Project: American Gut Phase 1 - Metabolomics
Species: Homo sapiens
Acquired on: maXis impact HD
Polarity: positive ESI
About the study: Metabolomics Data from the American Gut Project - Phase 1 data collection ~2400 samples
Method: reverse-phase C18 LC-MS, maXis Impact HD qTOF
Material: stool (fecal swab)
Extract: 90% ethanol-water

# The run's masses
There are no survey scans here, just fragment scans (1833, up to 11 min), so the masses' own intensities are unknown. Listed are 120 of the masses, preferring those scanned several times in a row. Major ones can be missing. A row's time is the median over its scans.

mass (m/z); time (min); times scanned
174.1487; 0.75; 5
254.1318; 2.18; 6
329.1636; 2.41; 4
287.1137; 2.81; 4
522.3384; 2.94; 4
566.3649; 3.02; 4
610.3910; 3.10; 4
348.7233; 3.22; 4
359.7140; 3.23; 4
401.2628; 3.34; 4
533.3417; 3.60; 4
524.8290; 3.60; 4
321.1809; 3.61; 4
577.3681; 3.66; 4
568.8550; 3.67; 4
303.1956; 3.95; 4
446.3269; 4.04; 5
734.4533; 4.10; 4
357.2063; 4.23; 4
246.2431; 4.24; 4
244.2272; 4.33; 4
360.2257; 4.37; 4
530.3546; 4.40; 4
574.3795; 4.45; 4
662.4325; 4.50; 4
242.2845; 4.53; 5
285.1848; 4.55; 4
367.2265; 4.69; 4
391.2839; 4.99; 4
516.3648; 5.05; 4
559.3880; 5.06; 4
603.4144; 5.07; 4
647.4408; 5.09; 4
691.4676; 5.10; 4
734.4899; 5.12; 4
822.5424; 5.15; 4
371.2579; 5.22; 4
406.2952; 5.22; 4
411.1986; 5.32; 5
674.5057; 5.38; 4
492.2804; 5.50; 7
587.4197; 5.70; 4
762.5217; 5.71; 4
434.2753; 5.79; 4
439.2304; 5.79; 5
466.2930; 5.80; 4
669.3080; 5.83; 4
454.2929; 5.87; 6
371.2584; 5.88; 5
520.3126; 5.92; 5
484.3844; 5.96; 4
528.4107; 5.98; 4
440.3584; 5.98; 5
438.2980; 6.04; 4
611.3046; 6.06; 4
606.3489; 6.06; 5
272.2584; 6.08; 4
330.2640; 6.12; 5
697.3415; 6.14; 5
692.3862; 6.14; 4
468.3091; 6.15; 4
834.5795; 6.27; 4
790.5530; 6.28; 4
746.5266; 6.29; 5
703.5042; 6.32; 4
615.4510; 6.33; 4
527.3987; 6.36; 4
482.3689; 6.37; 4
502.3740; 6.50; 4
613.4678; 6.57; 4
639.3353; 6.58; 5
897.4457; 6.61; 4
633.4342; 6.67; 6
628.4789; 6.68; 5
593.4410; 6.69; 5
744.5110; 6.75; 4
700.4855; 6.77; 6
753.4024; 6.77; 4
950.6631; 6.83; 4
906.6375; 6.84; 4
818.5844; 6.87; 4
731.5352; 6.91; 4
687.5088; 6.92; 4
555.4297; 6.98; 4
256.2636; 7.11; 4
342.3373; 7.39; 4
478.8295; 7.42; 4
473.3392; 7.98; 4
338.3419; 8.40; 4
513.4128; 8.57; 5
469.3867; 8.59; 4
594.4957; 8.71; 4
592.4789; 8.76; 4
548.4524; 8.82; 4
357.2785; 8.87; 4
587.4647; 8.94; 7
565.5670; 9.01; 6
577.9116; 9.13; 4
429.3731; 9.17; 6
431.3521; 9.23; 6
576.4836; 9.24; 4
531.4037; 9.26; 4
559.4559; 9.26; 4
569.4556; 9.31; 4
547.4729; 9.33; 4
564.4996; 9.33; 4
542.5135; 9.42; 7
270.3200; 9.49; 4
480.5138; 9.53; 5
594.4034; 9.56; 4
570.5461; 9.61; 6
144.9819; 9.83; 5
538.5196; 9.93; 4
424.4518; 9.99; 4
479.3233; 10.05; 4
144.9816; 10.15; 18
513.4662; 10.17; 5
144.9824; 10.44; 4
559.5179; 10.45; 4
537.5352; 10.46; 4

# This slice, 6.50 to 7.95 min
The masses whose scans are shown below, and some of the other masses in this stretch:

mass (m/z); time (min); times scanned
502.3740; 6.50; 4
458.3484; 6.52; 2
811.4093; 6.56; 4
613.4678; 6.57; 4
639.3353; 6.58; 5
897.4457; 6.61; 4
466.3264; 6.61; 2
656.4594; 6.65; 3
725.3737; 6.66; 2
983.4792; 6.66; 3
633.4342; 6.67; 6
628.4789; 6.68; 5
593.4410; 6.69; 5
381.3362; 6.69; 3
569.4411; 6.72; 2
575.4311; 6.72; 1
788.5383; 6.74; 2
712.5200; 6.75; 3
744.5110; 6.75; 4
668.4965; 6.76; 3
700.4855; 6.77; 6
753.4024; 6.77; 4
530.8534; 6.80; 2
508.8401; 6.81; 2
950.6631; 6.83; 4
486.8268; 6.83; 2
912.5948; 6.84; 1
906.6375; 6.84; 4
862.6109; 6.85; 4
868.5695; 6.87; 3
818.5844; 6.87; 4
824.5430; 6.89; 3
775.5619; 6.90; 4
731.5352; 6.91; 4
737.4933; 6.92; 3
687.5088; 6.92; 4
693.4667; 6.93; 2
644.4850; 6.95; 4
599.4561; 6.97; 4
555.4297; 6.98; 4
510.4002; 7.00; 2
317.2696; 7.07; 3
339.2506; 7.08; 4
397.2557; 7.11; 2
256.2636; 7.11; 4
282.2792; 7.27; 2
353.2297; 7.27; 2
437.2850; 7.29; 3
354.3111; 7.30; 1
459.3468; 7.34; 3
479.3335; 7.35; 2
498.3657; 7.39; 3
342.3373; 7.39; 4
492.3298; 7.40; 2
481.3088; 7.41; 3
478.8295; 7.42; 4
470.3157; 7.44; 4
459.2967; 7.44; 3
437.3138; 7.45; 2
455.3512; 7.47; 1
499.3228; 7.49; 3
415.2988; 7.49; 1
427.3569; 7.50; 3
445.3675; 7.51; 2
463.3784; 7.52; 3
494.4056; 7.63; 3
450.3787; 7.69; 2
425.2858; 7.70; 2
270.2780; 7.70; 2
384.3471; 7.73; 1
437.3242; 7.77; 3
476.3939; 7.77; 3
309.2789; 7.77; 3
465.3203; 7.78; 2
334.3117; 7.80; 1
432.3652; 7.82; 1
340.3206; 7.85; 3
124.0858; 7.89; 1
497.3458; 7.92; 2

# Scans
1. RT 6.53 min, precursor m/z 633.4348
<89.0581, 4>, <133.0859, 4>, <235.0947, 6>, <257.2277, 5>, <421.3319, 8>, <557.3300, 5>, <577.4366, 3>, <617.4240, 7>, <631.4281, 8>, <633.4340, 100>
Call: Tentative composition C35H62NaO8+.

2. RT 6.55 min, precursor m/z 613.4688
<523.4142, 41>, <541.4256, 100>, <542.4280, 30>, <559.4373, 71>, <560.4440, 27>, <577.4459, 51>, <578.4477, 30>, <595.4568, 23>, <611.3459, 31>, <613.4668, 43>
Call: Likely formula C35H64O8 ([M+H]+, ion C35H65O8+). Likely class: Fatty Acyls.
Peak assignments: 613.4668: precursor; 595.4568: C35H63O7+; 577.4459: C35H61O6+; 560.4440: C35H60O5+•; 559.4373: C35H59O5+; 541.4256: C35H57O4+; 523.4142: C35H55O3+

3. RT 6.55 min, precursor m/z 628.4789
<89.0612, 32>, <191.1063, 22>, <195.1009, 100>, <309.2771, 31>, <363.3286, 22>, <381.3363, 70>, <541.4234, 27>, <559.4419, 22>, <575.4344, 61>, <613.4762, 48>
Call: Tentative composition C35H66NO8+.
Peak assignments: 381.3363: C24H45O3+; 309.2771: C20H37O2+; 195.1009: C11H15O3+; 191.1063: C12H15O2+

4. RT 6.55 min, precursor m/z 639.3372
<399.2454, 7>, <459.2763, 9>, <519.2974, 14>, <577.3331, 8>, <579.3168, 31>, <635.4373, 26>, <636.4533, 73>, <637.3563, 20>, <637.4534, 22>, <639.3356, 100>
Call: Tentative composition C31H52NaO12+. A better scan would help confirm this.

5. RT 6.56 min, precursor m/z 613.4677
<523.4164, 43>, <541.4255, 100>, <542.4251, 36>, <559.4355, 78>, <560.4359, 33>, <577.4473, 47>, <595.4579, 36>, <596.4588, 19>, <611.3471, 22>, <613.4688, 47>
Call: Likely formula C35H64O8 ([M+H]+, ion C35H65O8+).
Peak assignments: 613.4688: precursor; 595.4579: C35H63O7+; 577.4473: C35H61O6+; 559.4355: C35H59O5+; 541.4255: C35H57O4+

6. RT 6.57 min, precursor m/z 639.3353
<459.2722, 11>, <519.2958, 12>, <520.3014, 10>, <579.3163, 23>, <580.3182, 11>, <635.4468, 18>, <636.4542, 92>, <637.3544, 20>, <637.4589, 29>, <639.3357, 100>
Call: Tentative composition C31H52NaO12+. A better scan would help confirm this.

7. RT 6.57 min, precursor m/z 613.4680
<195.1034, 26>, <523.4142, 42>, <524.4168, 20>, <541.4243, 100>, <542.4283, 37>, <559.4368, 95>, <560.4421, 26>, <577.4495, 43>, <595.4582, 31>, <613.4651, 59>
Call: Likely formula C35H64O8 ([M+H]+, ion C35H65O8+). Likely class: Fatty Acyls.
Peak assignments: 613.4651: precursor; 595.4582: C35H63O7+; 559.4368: C35H59O5+; 541.4243: C35H57O4+; 523.4142: C35H55O3+

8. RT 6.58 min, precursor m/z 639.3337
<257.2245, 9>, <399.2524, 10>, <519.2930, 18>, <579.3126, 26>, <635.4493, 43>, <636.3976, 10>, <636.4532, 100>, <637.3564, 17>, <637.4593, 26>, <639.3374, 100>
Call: Tentative composition C31H52NaO12+. A better scan would help confirm this. Some main peaks are unassigned, so the spectrum may be mixed.

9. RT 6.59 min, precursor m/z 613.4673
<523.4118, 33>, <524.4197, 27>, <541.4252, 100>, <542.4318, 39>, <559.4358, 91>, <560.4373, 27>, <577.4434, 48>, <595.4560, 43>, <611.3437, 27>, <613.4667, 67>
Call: Ion formula C35H65O8+; adduct and structure open.
Peak assignments: 613.4667: precursor; 595.4560: C35H63O7+; 577.4434: C35H61O6+; 559.4358: C35H59O5+; 542.4318: C35H58O4+•; 541.4252: C35H57O4+; 524.4197: C35H56O3+•; 523.4118: C35H55O3+

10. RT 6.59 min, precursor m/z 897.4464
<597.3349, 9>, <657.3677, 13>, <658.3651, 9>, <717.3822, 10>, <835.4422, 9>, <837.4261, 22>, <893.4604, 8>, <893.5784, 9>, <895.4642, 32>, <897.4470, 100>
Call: Tentative composition C43H70NaO18+. A better scan would help confirm this.
Peak assignments: 897.4470: precursor; 835.4422: C42H68NaO15+; 717.3822: C37H58NaO12+; 658.3651: C35H55NaO10+•; 597.3349: C33H50NaO8+

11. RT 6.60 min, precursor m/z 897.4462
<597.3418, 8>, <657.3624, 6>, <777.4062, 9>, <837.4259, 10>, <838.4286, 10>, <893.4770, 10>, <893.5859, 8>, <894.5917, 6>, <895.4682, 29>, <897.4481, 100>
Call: Tentative composition C43H70NaO18+. A better scan would help confirm this.

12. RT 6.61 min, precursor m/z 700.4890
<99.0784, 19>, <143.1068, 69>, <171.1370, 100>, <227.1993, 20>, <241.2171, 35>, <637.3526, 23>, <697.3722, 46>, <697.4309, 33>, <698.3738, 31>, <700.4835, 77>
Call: Tentative composition C36H72NNaO8P+. The call may need more than this one scan.
Peak assignments: 700.4835: precursor; 241.2171: C15H29O2+; 227.1993: C14H27O2+; 171.1370: C10H19O2+; 143.1068: C8H15O2+

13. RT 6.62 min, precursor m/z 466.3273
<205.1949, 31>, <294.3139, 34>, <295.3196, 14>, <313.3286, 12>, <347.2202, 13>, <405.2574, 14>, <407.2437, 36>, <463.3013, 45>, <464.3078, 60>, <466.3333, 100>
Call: No confident formula. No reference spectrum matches.

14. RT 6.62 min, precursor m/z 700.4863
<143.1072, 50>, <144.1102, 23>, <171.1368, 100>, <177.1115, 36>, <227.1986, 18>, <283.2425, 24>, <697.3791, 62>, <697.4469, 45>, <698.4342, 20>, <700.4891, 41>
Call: Tentative composition C34H70NO13+. A better scan would help confirm this.

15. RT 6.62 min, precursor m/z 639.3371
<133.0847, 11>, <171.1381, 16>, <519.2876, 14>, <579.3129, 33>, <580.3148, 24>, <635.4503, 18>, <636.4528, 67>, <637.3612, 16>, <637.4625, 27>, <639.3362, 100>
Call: Tentative composition C31H52NaO12+. A better scan would help confirm this.

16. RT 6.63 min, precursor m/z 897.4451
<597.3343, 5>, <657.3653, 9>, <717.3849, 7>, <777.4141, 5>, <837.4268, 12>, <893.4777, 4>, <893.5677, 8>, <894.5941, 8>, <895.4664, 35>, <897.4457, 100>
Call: Tentative composition C43H70NaO18+. A better scan would help confirm this.

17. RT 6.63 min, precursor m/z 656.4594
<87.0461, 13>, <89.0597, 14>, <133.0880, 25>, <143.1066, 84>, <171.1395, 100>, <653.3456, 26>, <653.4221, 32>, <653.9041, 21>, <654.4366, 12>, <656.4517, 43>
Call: Tentative composition C32H66NO12+. A better scan would help confirm this.

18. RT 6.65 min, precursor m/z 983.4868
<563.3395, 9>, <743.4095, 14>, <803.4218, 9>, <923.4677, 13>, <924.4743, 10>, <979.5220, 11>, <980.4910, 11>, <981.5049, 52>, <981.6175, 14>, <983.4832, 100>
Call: Tentative composition C47H76NaO20+. A better scan would help confirm this.

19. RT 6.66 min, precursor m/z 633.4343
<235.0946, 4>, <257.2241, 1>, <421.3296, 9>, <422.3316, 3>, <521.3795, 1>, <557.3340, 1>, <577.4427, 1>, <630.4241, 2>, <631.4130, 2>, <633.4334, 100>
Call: Likely formula C35H62O8 ([M+Na]+, ion C35H62NaO8+).
Candidates for C35H62O8 [M+Na]+, with the chance of each: 8% montacin, CCCCCCCC(O)C1CCC(C(O)CCCCCCCCCCC(O)CC(=O)CCC(O)CC2=CC(C)OC2=O)O1; 5% CCCCCCCCCCCCC(O)C1CCC(C(O)CCCCC(=O)CC(O)CCCC(O)CC2=CC(C)OC2=O)O1; 4% CCCCCCCCCCCCC(O)C1CCC(C(O)CCCCC(=O)CC(O)CCCC2CC(CC(C)=O)C(=O)O2)O1; 83% not listed

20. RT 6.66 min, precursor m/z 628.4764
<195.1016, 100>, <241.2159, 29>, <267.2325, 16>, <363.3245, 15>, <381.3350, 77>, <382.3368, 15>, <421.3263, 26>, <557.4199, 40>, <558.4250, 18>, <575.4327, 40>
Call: Comes out with scan 19, and together they fit one molecule, C35H62O8, as [M+Na]+ there and [M+NH4]+ here. The ion is then C35H66NO8+.
Peak assignments: 575.4327: C35H59O6+; 557.4199: C35H57O5+; 381.3350: C24H45O3+; 363.3245: C24H43O2+; 267.2325: C17H31O2+; 241.2159: C15H29O2+; 195.1016: C11H15O3+

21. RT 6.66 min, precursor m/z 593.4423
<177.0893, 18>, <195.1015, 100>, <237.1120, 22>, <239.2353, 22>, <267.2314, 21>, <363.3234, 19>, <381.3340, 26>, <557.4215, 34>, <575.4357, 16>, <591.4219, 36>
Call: Likely formula C35H60O7 ([M+H]+, ion C35H61O7+).
Peak assignments: 557.4215: C35H57O5+; 381.3340: C24H45O3+; 363.3234: C24H43O2+; 267.2314: C17H31O2+; 239.2353: C16H31O+; 237.1120: C13H17O4+; 195.1015: C11H15O3+
Candidates for C35H60O7 [M+H]+, with the chance of each: 29% CCCCCCCCCCCCC(O)C1CCC(C(O)CCCCC(=O)CC2CCCC(CC3=CC(C)OC3=O)O2)O1; 71% not listed

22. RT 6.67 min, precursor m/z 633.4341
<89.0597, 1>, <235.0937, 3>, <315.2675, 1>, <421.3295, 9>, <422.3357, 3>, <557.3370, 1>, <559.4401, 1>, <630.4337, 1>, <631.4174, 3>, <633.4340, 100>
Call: Likely formula C35H62O8 ([M+Na]+, ion C35H62NaO8+).
Peak assignments: 633.4340: precursor; 315.2675: C22H35O+; 235.0937: C11H16NaO4+
Candidates for C35H62O8 [M+Na]+, with the chance of each: 8% montacin, CCCCCCCC(O)C1CCC(C(O)CCCCCCCCCCC(O)CC(=O)CCC(O)CC2=CC(C)OC2=O)O1; 5% CCCCCCCCCCCCC(O)C1CCC(C(O)CCCCC(=O)CC(O)CCCC(O)CC2=CC(C)OC2=O)O1; 4% CCCCCCCCCCCCC(O)C1CCC(C(O)CCCCC(=O)CC(O)CCCC2CC(CC(C)=O)C(=O)O2)O1; 83% not listed

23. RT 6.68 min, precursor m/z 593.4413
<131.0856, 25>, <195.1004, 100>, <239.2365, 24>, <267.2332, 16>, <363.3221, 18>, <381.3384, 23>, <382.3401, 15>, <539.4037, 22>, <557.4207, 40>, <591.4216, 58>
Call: Likely formula C35H60O7 ([M+H]+, ion C35H61O7+).
Peak assignments: 557.4207: C35H57O5+; 239.2365: C16H31O+; 195.1004: C11H15O3+; 131.0856: C10H11+
Candidates for C35H60O7 [M+H]+, with the chance of each: 29% CCCCCCCCCCCCC(O)C1CCC(C(O)CCCCC(=O)CC2CCCC(CC3=CC(C)OC3=O)O2)O1; 71% not listed

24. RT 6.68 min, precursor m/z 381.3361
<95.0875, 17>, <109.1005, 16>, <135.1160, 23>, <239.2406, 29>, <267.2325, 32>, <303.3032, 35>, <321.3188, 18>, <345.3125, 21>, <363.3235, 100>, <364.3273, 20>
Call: Ion formula C24H45O3+; adduct and structure open. Possibly formed in the source.
Peak assignments: 363.3235: C24H43O2+; 345.3125: C24H41O+; 303.3032: C22H39+; 267.2325: C17H31O2+; 135.1160: C10H15+; 109.1005: C8H13+

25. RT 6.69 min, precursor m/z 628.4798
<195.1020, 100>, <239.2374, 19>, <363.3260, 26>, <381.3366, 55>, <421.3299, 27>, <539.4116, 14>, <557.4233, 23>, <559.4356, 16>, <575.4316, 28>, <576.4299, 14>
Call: Comes out with scan 19, and together they fit one molecule, C35H62O8, as [M+Na]+ there and [M+NH4]+ here. That would make the ion C35H66NO8+.
Peak assignments: 575.4316: C35H59O6+; 539.4116: C35H55O4+; 421.3299: C26H45O4+; 381.3366: C24H45O3+; 363.3260: C24H43O2+; 239.2374: C16H31O+; 195.1020: C11H15O3+

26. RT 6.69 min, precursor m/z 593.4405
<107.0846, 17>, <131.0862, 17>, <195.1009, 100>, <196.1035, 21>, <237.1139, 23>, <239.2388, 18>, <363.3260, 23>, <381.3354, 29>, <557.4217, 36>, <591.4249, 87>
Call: Likely formula C35H60O7 ([M+H]+, ion C35H61O7+). Likely class: Fatty Acyls.
Peak assignments: 557.4217: C35H57O5+; 381.3354: C24H45O3+; 363.3260: C24H43O2+; 195.1009: C11H15O3+; 131.0862: C10H11+; 107.0846: C8H11+
Candidates for C35H60O7 [M+H]+, with the chance of each: 29% CCCCCCCCCCCCC(O)C1CCC(C(O)CCCCC(=O)CC2CCCC(CC3=CC(C)OC3=O)O2)O1; 71% not listed

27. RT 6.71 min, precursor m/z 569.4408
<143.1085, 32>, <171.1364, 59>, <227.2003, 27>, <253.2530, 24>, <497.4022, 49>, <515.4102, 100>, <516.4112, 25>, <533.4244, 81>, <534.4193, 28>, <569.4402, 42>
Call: Tentative composition C33H61O7+.

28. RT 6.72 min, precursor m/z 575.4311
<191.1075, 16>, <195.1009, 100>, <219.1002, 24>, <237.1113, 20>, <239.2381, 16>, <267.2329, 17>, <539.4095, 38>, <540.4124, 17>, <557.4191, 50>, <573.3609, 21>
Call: Appears at about the same time as scan 21, and the two masses fit one molecule, C35H60O7, as [M+H]+ there and [M+H-H2O]+ here. The ion is then C35H59O6+.
Peak assignments: 557.4191: C35H57O5+; 539.4095: C35H55O4+; 267.2329: C17H31O2+; 237.1113: C13H17O4+; 219.1002: C13H15O3+; 195.1009: C11H15O3+

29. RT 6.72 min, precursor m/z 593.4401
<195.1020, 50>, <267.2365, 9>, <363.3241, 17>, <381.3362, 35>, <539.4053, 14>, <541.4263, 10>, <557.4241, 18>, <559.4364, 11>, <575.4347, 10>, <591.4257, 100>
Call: Likely formula C35H60O7 ([M+H]+, ion C35H61O7+).

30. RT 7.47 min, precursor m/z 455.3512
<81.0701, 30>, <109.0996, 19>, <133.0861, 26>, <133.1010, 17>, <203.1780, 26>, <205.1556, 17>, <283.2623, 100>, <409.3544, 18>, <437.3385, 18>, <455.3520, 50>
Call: Ion formula C30H47O3+; adduct and structure open.
Peak assignments: 455.3520: precursor; 437.3385: C30H45O2+; 283.2623: C18H35O2+; 203.1780: C15H23+; 81.0701: C6H9+

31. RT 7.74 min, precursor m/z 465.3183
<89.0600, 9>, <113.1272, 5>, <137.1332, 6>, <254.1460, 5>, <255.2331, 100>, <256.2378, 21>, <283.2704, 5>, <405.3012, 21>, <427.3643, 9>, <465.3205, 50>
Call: Tentative composition C25H46NaO6+. A better scan would help confirm this.

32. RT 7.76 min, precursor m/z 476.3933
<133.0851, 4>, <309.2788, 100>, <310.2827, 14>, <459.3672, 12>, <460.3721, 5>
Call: Ion formula C26H54NO6+; adduct and structure open. Some main peaks are unassigned, so the spectrum may be mixed.

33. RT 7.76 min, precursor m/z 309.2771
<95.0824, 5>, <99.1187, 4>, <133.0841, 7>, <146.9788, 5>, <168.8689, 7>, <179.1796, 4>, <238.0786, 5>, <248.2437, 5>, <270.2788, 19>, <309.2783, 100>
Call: Ion formula C20H37O2+; adduct and structure open. A better scan would help confirm this.

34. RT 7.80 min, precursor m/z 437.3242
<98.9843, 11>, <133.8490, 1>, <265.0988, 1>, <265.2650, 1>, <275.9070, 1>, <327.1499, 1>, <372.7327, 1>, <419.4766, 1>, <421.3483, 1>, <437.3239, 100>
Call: Tentative composition C24H46NaO5+. Another ion of the same compound would help confirm this.

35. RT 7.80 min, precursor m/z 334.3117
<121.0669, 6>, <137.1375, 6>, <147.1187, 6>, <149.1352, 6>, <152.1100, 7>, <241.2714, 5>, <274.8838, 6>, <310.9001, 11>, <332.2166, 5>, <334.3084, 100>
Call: Tentative composition C22H40NO+. A better scan would help confirm this.

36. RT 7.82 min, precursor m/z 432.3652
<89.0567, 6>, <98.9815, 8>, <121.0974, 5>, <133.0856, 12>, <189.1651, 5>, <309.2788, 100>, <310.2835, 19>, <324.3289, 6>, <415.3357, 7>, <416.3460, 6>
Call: No confident formula. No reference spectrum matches.

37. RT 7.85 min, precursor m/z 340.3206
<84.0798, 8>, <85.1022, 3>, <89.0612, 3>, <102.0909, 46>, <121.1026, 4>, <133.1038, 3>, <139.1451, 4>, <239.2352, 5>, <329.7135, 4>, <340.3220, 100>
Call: Likely formula C21H41NO2 ([M+H]+, ion C21H42NO2+). A better scan would help confirm this.
Peak assignments: 340.3220: precursor; 239.2352: C16H31O+; 102.0909: C5H12NO+; 84.0798: C5H10N+
Candidates for C21H41NO2 [M+H]+, with the chance of each: 14% N-(4-oxopentyl)hexadecanamide, CCCCCCCCCCCCCCCC(=O)NCCCC(C)=O; 6% N-(2-oxopentan-3-yl)hexadecanamide, CCCCCCCCCCCCCCCC(=O)NC(CC)C(C)=O; 4% N-(3-methyl-1-oxobutan-2-yl)hexadecanamide, CCCCCCCCCCCCCCCC(=O)NC(C=O)C(C)C; 3% N-(1-oxopentan-2-yl)hexadecanamide, CCCCCCCCCCCCCCCC(=O)NC(C=O)CCC; 73% not listed

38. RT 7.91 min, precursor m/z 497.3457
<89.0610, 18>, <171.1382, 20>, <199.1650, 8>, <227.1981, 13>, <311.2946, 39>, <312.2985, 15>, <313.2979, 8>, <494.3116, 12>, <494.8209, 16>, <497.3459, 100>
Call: Tentative composition C28H49O7+. A better scan would help confirm this.

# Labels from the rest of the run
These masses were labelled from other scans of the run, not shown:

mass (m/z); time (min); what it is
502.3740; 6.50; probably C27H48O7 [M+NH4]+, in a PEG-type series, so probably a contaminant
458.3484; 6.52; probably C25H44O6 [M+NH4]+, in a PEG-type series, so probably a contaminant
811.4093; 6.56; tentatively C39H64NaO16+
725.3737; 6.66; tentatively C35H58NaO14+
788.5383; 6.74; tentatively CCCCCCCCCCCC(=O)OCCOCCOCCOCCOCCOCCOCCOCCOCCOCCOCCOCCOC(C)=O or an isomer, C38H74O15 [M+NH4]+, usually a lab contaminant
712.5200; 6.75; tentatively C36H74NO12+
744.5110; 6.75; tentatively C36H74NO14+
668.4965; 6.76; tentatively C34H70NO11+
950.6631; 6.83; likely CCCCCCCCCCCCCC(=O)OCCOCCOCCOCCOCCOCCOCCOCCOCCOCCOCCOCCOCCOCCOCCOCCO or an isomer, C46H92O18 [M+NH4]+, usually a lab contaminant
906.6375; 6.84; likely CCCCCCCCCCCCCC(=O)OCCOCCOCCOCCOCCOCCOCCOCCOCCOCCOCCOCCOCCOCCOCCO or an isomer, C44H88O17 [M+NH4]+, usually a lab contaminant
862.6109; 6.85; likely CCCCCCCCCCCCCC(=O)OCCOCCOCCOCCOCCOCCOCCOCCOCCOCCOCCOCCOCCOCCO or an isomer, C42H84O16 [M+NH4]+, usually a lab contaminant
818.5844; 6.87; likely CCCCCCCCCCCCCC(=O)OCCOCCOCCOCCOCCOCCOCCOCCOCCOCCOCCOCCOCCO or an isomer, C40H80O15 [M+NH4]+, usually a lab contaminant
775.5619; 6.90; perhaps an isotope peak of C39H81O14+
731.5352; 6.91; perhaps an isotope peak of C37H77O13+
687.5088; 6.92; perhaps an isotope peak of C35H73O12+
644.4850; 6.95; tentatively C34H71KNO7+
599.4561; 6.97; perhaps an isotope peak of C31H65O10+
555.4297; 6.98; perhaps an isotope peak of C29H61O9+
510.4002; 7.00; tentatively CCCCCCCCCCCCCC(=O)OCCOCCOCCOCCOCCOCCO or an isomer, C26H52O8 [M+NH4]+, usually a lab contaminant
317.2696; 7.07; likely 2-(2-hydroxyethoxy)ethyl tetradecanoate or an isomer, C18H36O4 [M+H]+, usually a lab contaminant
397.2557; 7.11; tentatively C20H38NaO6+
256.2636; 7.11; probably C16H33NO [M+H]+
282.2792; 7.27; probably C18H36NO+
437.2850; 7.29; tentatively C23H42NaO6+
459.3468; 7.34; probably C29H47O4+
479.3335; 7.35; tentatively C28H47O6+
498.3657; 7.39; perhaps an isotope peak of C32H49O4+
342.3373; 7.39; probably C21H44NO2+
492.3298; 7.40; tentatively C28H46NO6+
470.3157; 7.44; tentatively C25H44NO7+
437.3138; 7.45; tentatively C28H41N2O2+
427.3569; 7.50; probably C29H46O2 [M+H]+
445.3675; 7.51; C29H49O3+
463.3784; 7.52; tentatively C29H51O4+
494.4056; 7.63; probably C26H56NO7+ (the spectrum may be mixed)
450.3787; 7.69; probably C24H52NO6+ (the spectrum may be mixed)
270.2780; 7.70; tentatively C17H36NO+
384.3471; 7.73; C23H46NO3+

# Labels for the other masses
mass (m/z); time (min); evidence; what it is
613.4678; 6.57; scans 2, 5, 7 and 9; probably C35H64O8 [M+H]+
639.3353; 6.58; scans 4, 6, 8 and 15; tentatively C31H52NaO12+
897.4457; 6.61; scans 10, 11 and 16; tentatively C43H70NaO18+
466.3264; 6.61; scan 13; unknown
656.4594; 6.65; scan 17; tentatively C32H66NO12+
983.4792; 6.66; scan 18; tentatively C47H76NaO20+
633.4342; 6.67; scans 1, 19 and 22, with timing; probably [M+Na]+ of the molecule that gives 628.4789 (C35H62O8)
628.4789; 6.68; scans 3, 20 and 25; probably C35H62O8 [M+NH4]+
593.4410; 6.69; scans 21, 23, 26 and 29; probably C35H60O7 [M+H]+
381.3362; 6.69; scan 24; C24H45O3+
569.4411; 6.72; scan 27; tentatively C33H61O7+
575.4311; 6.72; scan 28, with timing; probably [M+H-H2O]+ of the molecule that gives 593.4410 (C35H60O7)
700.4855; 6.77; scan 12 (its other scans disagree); tentatively C36H72NNaO8P+
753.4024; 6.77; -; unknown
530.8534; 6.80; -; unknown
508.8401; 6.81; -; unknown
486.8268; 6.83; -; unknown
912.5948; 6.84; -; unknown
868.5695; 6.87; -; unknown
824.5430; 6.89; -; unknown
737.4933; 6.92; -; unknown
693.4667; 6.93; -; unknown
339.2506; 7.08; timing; probably [M+Na]+ of the molecule that gives 317.2696 (likely 2-(2-hydroxyethoxy)ethyl tetradecanoate or an isomer), usually a lab contaminant
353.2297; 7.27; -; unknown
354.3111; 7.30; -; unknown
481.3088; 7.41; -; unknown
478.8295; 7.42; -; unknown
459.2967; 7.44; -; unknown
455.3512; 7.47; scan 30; C30H47O3+
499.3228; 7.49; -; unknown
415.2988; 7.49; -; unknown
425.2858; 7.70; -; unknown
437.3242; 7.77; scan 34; tentatively C24H46NaO5+
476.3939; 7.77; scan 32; probably C26H54NO6+ (the spectrum may be mixed)
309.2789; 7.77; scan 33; probably C20H37O2+
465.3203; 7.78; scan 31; tentatively C25H46NaO6+
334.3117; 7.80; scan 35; tentatively C22H40NO+
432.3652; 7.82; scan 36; unknown
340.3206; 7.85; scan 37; probably C21H41NO2 [M+H]+
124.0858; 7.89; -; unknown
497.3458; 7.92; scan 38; tentatively C28H49O7+

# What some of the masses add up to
- At 6.68 min, 2 masses probably come from one molecule, C35H62O8: 628.4789 [M+NH4]+ and 633.4342 [M+Na]+.
- At 6.69 min, 2 masses probably come from one molecule, C35H60O7: 593.4410 [M+H]+ and 575.4311 [M+H-H2O]+.
- At 7.07 min, 2 masses probably come from one molecule, likely 2-(2-hydroxyethoxy)ethyl tetradecanoate or an isomer (C18H36O4), usually a lab contaminant: 317.2696 [M+H]+ and 339.2506 [M+Na]+.